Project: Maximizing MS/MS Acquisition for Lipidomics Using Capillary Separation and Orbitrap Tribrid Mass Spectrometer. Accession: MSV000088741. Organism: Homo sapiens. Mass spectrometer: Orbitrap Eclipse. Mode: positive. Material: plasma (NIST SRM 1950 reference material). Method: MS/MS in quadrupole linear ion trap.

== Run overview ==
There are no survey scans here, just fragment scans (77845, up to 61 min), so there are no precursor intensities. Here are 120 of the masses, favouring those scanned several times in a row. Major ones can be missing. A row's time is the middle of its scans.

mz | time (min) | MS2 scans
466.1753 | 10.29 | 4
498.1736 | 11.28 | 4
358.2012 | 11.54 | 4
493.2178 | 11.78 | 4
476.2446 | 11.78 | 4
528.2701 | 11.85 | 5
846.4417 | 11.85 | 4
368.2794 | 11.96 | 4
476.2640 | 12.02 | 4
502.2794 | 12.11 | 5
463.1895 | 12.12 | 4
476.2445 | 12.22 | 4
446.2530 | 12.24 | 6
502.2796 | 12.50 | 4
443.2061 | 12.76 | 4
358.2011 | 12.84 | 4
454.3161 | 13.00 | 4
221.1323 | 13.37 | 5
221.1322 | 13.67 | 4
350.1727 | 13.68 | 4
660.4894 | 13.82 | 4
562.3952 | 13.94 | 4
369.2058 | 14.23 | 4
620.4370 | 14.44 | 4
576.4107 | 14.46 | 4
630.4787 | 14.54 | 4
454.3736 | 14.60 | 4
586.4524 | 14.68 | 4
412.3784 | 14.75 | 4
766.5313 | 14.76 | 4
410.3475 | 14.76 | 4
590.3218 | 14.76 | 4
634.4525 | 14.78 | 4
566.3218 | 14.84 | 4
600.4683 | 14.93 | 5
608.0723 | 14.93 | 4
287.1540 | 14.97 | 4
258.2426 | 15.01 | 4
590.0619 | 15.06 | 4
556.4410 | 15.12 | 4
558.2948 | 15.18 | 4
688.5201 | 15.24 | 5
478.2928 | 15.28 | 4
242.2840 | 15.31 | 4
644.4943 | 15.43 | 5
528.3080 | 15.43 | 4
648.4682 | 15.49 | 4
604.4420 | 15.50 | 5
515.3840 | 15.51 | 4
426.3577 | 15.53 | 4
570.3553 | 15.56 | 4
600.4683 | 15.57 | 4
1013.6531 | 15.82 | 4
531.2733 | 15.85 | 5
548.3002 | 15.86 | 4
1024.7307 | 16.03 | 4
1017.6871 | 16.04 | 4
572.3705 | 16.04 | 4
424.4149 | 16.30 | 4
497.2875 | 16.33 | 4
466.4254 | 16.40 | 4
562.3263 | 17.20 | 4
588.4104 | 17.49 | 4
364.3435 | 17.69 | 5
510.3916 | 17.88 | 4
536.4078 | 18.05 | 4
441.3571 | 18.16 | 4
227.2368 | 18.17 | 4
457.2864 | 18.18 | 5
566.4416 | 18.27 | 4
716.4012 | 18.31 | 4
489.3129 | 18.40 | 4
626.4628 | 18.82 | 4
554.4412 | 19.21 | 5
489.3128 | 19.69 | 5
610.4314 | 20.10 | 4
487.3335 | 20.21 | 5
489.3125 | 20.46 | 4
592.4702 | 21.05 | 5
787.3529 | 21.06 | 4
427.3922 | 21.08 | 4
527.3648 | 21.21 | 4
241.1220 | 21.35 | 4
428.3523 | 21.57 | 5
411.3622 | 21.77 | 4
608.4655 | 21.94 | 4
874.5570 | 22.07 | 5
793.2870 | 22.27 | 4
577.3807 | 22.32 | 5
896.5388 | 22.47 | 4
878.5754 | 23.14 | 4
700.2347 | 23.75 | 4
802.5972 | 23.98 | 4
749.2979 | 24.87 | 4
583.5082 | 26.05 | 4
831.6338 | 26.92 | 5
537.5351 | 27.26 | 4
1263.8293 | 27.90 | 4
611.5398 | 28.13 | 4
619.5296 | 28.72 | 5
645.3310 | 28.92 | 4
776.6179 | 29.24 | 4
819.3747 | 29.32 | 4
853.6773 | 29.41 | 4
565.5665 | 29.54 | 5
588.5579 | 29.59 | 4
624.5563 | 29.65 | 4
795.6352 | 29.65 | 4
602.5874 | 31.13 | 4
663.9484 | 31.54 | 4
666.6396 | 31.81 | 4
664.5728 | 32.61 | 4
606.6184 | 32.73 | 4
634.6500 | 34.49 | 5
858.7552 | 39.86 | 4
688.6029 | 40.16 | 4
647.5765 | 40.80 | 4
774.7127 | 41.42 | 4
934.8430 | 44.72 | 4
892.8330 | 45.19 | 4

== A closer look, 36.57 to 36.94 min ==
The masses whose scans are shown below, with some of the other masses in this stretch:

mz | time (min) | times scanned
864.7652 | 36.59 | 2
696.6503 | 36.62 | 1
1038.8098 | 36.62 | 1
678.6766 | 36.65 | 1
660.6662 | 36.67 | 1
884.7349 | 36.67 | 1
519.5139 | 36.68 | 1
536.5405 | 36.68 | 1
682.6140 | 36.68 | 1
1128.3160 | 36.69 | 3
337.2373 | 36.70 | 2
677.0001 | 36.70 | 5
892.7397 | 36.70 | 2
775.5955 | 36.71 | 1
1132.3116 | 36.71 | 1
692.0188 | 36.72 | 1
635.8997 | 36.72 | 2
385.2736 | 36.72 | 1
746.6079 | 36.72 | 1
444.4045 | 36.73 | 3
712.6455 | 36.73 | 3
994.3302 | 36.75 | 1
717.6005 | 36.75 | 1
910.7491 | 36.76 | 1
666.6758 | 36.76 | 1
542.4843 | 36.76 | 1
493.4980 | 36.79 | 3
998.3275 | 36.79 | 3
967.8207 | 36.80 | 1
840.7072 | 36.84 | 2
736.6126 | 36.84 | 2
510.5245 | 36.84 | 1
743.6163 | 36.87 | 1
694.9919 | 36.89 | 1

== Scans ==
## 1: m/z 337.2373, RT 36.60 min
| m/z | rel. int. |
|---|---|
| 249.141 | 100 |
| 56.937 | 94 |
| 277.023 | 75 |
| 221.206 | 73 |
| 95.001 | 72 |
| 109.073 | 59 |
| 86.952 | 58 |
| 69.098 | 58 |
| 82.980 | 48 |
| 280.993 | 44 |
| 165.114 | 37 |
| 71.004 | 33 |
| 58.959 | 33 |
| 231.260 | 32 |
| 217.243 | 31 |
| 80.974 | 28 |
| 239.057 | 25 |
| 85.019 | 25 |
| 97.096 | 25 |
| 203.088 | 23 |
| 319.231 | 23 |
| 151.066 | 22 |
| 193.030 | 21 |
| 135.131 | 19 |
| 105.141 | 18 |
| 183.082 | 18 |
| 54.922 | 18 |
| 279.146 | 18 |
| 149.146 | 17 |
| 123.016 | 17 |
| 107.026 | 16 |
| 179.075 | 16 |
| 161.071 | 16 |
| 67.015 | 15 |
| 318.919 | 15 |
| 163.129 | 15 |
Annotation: Tentative composition C20H33O4+. Much of the strong signal is not assigned to this ion.

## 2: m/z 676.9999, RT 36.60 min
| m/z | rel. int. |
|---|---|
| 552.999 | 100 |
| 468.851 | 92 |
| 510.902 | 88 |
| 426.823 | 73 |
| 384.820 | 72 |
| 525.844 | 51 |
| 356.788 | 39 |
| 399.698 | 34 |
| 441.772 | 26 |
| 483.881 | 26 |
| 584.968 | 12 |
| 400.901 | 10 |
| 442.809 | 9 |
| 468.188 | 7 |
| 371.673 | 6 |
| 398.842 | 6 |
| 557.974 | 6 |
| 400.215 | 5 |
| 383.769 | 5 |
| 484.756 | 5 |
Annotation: Reads as inorganic or metal-containing ion.

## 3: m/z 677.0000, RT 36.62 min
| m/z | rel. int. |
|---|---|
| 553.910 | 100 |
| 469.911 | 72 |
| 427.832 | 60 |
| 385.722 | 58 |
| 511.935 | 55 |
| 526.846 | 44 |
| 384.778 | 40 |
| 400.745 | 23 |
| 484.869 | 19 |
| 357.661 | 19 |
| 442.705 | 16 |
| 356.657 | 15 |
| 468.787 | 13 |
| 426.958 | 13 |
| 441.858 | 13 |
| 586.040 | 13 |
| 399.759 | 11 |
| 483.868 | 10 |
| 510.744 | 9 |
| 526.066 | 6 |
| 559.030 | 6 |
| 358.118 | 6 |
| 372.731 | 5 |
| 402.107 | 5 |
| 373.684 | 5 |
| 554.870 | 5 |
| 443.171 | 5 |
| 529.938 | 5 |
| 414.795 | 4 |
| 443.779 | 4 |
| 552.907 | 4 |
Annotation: Reads as inorganic or metal-containing ion.

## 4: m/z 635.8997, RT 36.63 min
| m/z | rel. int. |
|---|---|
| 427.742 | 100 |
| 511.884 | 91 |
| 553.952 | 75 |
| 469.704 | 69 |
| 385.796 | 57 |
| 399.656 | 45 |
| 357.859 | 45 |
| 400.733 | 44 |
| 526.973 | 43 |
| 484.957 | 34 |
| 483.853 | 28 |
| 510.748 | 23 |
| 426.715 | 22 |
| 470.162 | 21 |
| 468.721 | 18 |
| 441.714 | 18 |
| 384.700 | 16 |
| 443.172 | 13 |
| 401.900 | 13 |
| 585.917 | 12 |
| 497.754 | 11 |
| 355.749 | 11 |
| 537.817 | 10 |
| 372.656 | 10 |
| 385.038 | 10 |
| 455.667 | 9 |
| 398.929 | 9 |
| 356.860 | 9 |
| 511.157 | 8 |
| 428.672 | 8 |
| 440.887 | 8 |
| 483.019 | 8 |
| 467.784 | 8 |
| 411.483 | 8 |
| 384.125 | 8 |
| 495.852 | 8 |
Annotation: Reads as inorganic or metal-containing ion.

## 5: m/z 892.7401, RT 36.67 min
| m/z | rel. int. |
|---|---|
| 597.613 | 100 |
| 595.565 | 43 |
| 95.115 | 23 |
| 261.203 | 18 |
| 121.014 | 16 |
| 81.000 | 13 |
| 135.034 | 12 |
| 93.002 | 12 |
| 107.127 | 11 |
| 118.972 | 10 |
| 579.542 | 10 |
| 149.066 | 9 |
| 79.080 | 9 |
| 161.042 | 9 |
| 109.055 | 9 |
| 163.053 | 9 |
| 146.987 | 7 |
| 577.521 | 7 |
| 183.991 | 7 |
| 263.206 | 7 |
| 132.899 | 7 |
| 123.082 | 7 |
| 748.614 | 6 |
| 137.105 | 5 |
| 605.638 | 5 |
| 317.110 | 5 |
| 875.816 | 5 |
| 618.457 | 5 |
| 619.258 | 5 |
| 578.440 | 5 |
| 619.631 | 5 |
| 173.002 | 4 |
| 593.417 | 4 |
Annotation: Tentative composition C57H98NO6+.

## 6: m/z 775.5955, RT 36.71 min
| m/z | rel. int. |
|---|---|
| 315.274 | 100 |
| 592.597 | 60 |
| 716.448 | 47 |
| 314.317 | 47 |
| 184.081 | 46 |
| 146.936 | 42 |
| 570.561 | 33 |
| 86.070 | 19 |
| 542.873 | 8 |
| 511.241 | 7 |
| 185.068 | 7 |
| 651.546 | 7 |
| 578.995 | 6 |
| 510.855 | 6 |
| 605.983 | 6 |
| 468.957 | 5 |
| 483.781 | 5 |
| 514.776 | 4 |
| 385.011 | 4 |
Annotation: Tentative composition C42H84N2O8P+. This scan alone may not settle the call.

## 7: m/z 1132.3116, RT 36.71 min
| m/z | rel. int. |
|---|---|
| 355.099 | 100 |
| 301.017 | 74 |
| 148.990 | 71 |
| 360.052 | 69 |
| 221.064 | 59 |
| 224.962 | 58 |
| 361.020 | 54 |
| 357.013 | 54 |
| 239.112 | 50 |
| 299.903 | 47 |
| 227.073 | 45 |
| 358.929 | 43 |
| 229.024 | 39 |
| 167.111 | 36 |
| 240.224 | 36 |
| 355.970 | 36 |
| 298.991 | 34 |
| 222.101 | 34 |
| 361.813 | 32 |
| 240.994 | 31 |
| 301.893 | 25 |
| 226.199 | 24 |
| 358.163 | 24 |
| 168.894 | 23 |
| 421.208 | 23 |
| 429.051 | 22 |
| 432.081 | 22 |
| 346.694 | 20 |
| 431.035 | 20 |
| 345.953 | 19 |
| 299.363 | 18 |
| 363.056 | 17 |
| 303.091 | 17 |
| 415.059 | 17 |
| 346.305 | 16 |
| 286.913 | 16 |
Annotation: Reads as siloxane background ion. This scan alone may not settle the call.

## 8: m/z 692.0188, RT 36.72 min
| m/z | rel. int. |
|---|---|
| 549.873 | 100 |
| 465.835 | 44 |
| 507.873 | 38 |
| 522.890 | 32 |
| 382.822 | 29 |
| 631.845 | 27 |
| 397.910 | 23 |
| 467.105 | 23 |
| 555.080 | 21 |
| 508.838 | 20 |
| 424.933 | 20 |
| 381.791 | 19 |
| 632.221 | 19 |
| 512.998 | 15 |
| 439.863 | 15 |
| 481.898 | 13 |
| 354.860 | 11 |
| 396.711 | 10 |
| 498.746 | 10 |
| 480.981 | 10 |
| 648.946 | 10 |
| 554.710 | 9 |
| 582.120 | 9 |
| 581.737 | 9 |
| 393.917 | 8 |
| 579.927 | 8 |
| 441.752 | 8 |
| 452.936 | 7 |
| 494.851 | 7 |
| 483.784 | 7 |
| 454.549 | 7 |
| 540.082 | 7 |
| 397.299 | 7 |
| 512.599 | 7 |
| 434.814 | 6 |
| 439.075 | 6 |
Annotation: Reads as inorganic or metal-containing ion.

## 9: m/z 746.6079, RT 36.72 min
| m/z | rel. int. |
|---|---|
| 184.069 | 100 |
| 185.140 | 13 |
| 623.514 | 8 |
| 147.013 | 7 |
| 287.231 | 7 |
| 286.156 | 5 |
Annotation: Tentative composition C49H80NO4+. The call may need more than this one scan. Much of the strong signal is not assigned to this ion.

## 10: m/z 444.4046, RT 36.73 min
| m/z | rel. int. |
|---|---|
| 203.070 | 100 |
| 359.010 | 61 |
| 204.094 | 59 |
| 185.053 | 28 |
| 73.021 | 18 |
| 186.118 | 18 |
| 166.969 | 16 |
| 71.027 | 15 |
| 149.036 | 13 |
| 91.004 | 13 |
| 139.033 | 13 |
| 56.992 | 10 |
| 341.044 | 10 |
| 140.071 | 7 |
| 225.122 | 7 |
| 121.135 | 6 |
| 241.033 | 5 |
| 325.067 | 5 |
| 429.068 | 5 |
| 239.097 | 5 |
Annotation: Tentative composition C26H54NO4+. Much of the strong signal is not assigned to this ion.

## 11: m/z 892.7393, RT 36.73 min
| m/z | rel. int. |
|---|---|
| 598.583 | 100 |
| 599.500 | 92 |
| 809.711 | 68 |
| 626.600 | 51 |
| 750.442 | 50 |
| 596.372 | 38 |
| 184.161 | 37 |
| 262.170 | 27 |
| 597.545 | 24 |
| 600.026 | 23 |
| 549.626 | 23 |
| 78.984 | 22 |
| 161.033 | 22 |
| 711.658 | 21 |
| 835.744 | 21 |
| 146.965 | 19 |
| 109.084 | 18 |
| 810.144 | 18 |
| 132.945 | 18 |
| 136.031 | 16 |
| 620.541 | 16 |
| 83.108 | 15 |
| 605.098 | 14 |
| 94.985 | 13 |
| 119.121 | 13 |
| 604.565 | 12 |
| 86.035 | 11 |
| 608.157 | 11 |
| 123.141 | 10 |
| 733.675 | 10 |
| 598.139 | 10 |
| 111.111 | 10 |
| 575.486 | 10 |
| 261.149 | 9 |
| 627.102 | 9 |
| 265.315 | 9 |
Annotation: Composition C57H98NO6+; not identified further. Much of the strong signal is not assigned to this ion.

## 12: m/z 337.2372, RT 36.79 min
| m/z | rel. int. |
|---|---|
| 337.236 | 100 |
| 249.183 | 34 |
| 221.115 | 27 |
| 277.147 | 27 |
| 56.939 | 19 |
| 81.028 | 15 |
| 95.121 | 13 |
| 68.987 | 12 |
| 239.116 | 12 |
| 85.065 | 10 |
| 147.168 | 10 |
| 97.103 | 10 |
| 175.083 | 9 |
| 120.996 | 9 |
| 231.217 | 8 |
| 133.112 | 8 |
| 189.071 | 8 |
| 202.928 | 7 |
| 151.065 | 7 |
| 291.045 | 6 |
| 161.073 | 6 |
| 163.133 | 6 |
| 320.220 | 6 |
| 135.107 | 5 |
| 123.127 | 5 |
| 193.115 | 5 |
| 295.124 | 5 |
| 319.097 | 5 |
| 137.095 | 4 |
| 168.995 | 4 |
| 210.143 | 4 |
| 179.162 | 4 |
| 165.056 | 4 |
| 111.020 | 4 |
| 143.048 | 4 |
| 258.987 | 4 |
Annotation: Tentative composition C20H33O4+.

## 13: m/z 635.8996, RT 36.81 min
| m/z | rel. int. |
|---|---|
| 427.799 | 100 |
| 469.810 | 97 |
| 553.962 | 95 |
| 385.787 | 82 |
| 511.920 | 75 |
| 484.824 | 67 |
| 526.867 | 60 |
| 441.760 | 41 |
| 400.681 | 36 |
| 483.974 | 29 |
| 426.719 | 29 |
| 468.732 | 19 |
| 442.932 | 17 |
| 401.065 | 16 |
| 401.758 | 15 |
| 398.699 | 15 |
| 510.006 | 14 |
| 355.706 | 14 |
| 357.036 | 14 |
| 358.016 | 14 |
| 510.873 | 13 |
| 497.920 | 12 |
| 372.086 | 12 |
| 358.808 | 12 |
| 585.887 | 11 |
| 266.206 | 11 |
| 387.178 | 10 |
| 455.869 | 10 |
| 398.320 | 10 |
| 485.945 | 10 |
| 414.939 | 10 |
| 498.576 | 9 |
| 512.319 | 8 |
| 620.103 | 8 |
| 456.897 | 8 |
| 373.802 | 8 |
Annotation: Reads as inorganic or metal-containing ion.

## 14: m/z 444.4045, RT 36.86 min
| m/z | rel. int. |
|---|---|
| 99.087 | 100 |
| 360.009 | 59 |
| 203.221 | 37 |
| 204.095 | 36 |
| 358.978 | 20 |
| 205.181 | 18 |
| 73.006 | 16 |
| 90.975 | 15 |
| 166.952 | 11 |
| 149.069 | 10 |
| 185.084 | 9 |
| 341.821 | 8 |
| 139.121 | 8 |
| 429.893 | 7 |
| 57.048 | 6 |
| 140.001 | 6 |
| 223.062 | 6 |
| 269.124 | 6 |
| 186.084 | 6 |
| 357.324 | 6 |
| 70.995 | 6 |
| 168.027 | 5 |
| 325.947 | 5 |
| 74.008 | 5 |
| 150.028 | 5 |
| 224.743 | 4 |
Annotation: Composition C26H54NO4+; not identified further. This scan alone may not settle the call. Much of the strong signal is not assigned to this ion.

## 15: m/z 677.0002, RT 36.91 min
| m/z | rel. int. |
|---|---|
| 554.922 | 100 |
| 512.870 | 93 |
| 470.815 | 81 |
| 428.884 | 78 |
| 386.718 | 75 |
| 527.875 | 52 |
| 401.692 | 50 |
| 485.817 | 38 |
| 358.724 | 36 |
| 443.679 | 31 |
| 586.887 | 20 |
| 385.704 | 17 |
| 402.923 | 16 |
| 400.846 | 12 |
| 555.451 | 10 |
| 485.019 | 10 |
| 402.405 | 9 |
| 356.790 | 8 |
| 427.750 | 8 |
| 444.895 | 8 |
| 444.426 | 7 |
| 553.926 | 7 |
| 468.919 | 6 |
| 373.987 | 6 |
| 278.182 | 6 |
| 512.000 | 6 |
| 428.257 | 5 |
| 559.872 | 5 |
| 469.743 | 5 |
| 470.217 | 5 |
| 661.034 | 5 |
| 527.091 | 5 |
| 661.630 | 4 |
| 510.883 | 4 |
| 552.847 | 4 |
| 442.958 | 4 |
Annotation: Reads as inorganic or metal-containing ion.

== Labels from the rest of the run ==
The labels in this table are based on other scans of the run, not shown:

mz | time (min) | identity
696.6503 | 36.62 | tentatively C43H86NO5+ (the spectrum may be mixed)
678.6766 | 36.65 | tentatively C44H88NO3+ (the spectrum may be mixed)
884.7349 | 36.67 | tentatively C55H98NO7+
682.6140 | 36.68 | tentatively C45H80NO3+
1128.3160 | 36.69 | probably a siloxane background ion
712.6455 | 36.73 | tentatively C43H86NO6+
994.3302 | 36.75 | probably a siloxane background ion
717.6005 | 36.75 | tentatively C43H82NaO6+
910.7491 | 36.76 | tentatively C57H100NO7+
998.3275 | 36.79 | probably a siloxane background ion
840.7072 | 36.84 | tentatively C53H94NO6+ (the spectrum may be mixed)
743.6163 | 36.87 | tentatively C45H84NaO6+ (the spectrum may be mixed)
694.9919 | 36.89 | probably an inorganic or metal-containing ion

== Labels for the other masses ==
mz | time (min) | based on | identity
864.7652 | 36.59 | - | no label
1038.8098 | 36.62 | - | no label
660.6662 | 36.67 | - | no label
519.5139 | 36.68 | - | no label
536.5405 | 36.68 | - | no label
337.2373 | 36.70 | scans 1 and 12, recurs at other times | tentatively C20H33O4+ (the spectrum may be mixed) (perhaps background, or a peak's tail)
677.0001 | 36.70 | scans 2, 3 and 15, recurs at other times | probably an inorganic or metal-containing ion (perhaps background, or a peak's tail)
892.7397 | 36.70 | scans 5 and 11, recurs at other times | tentatively C57H98NO6+ (perhaps background, or a peak's tail)
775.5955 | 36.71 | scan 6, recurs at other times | tentatively C42H84N2O8P+ (perhaps background, or a peak's tail)
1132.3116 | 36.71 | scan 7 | probably a siloxane background ion
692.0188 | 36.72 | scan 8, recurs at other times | probably an inorganic or metal-containing ion (perhaps background, or a peak's tail)
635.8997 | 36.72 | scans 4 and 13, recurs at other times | probably an inorganic or metal-containing ion (perhaps background, or a peak's tail)
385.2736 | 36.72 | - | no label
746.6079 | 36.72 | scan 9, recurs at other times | tentatively C49H80NO4+ (the spectrum may be mixed) (perhaps background, or a peak's tail)
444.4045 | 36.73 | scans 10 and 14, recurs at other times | tentatively C26H54NO4+ (the spectrum may be mixed) (perhaps background, or a peak's tail)
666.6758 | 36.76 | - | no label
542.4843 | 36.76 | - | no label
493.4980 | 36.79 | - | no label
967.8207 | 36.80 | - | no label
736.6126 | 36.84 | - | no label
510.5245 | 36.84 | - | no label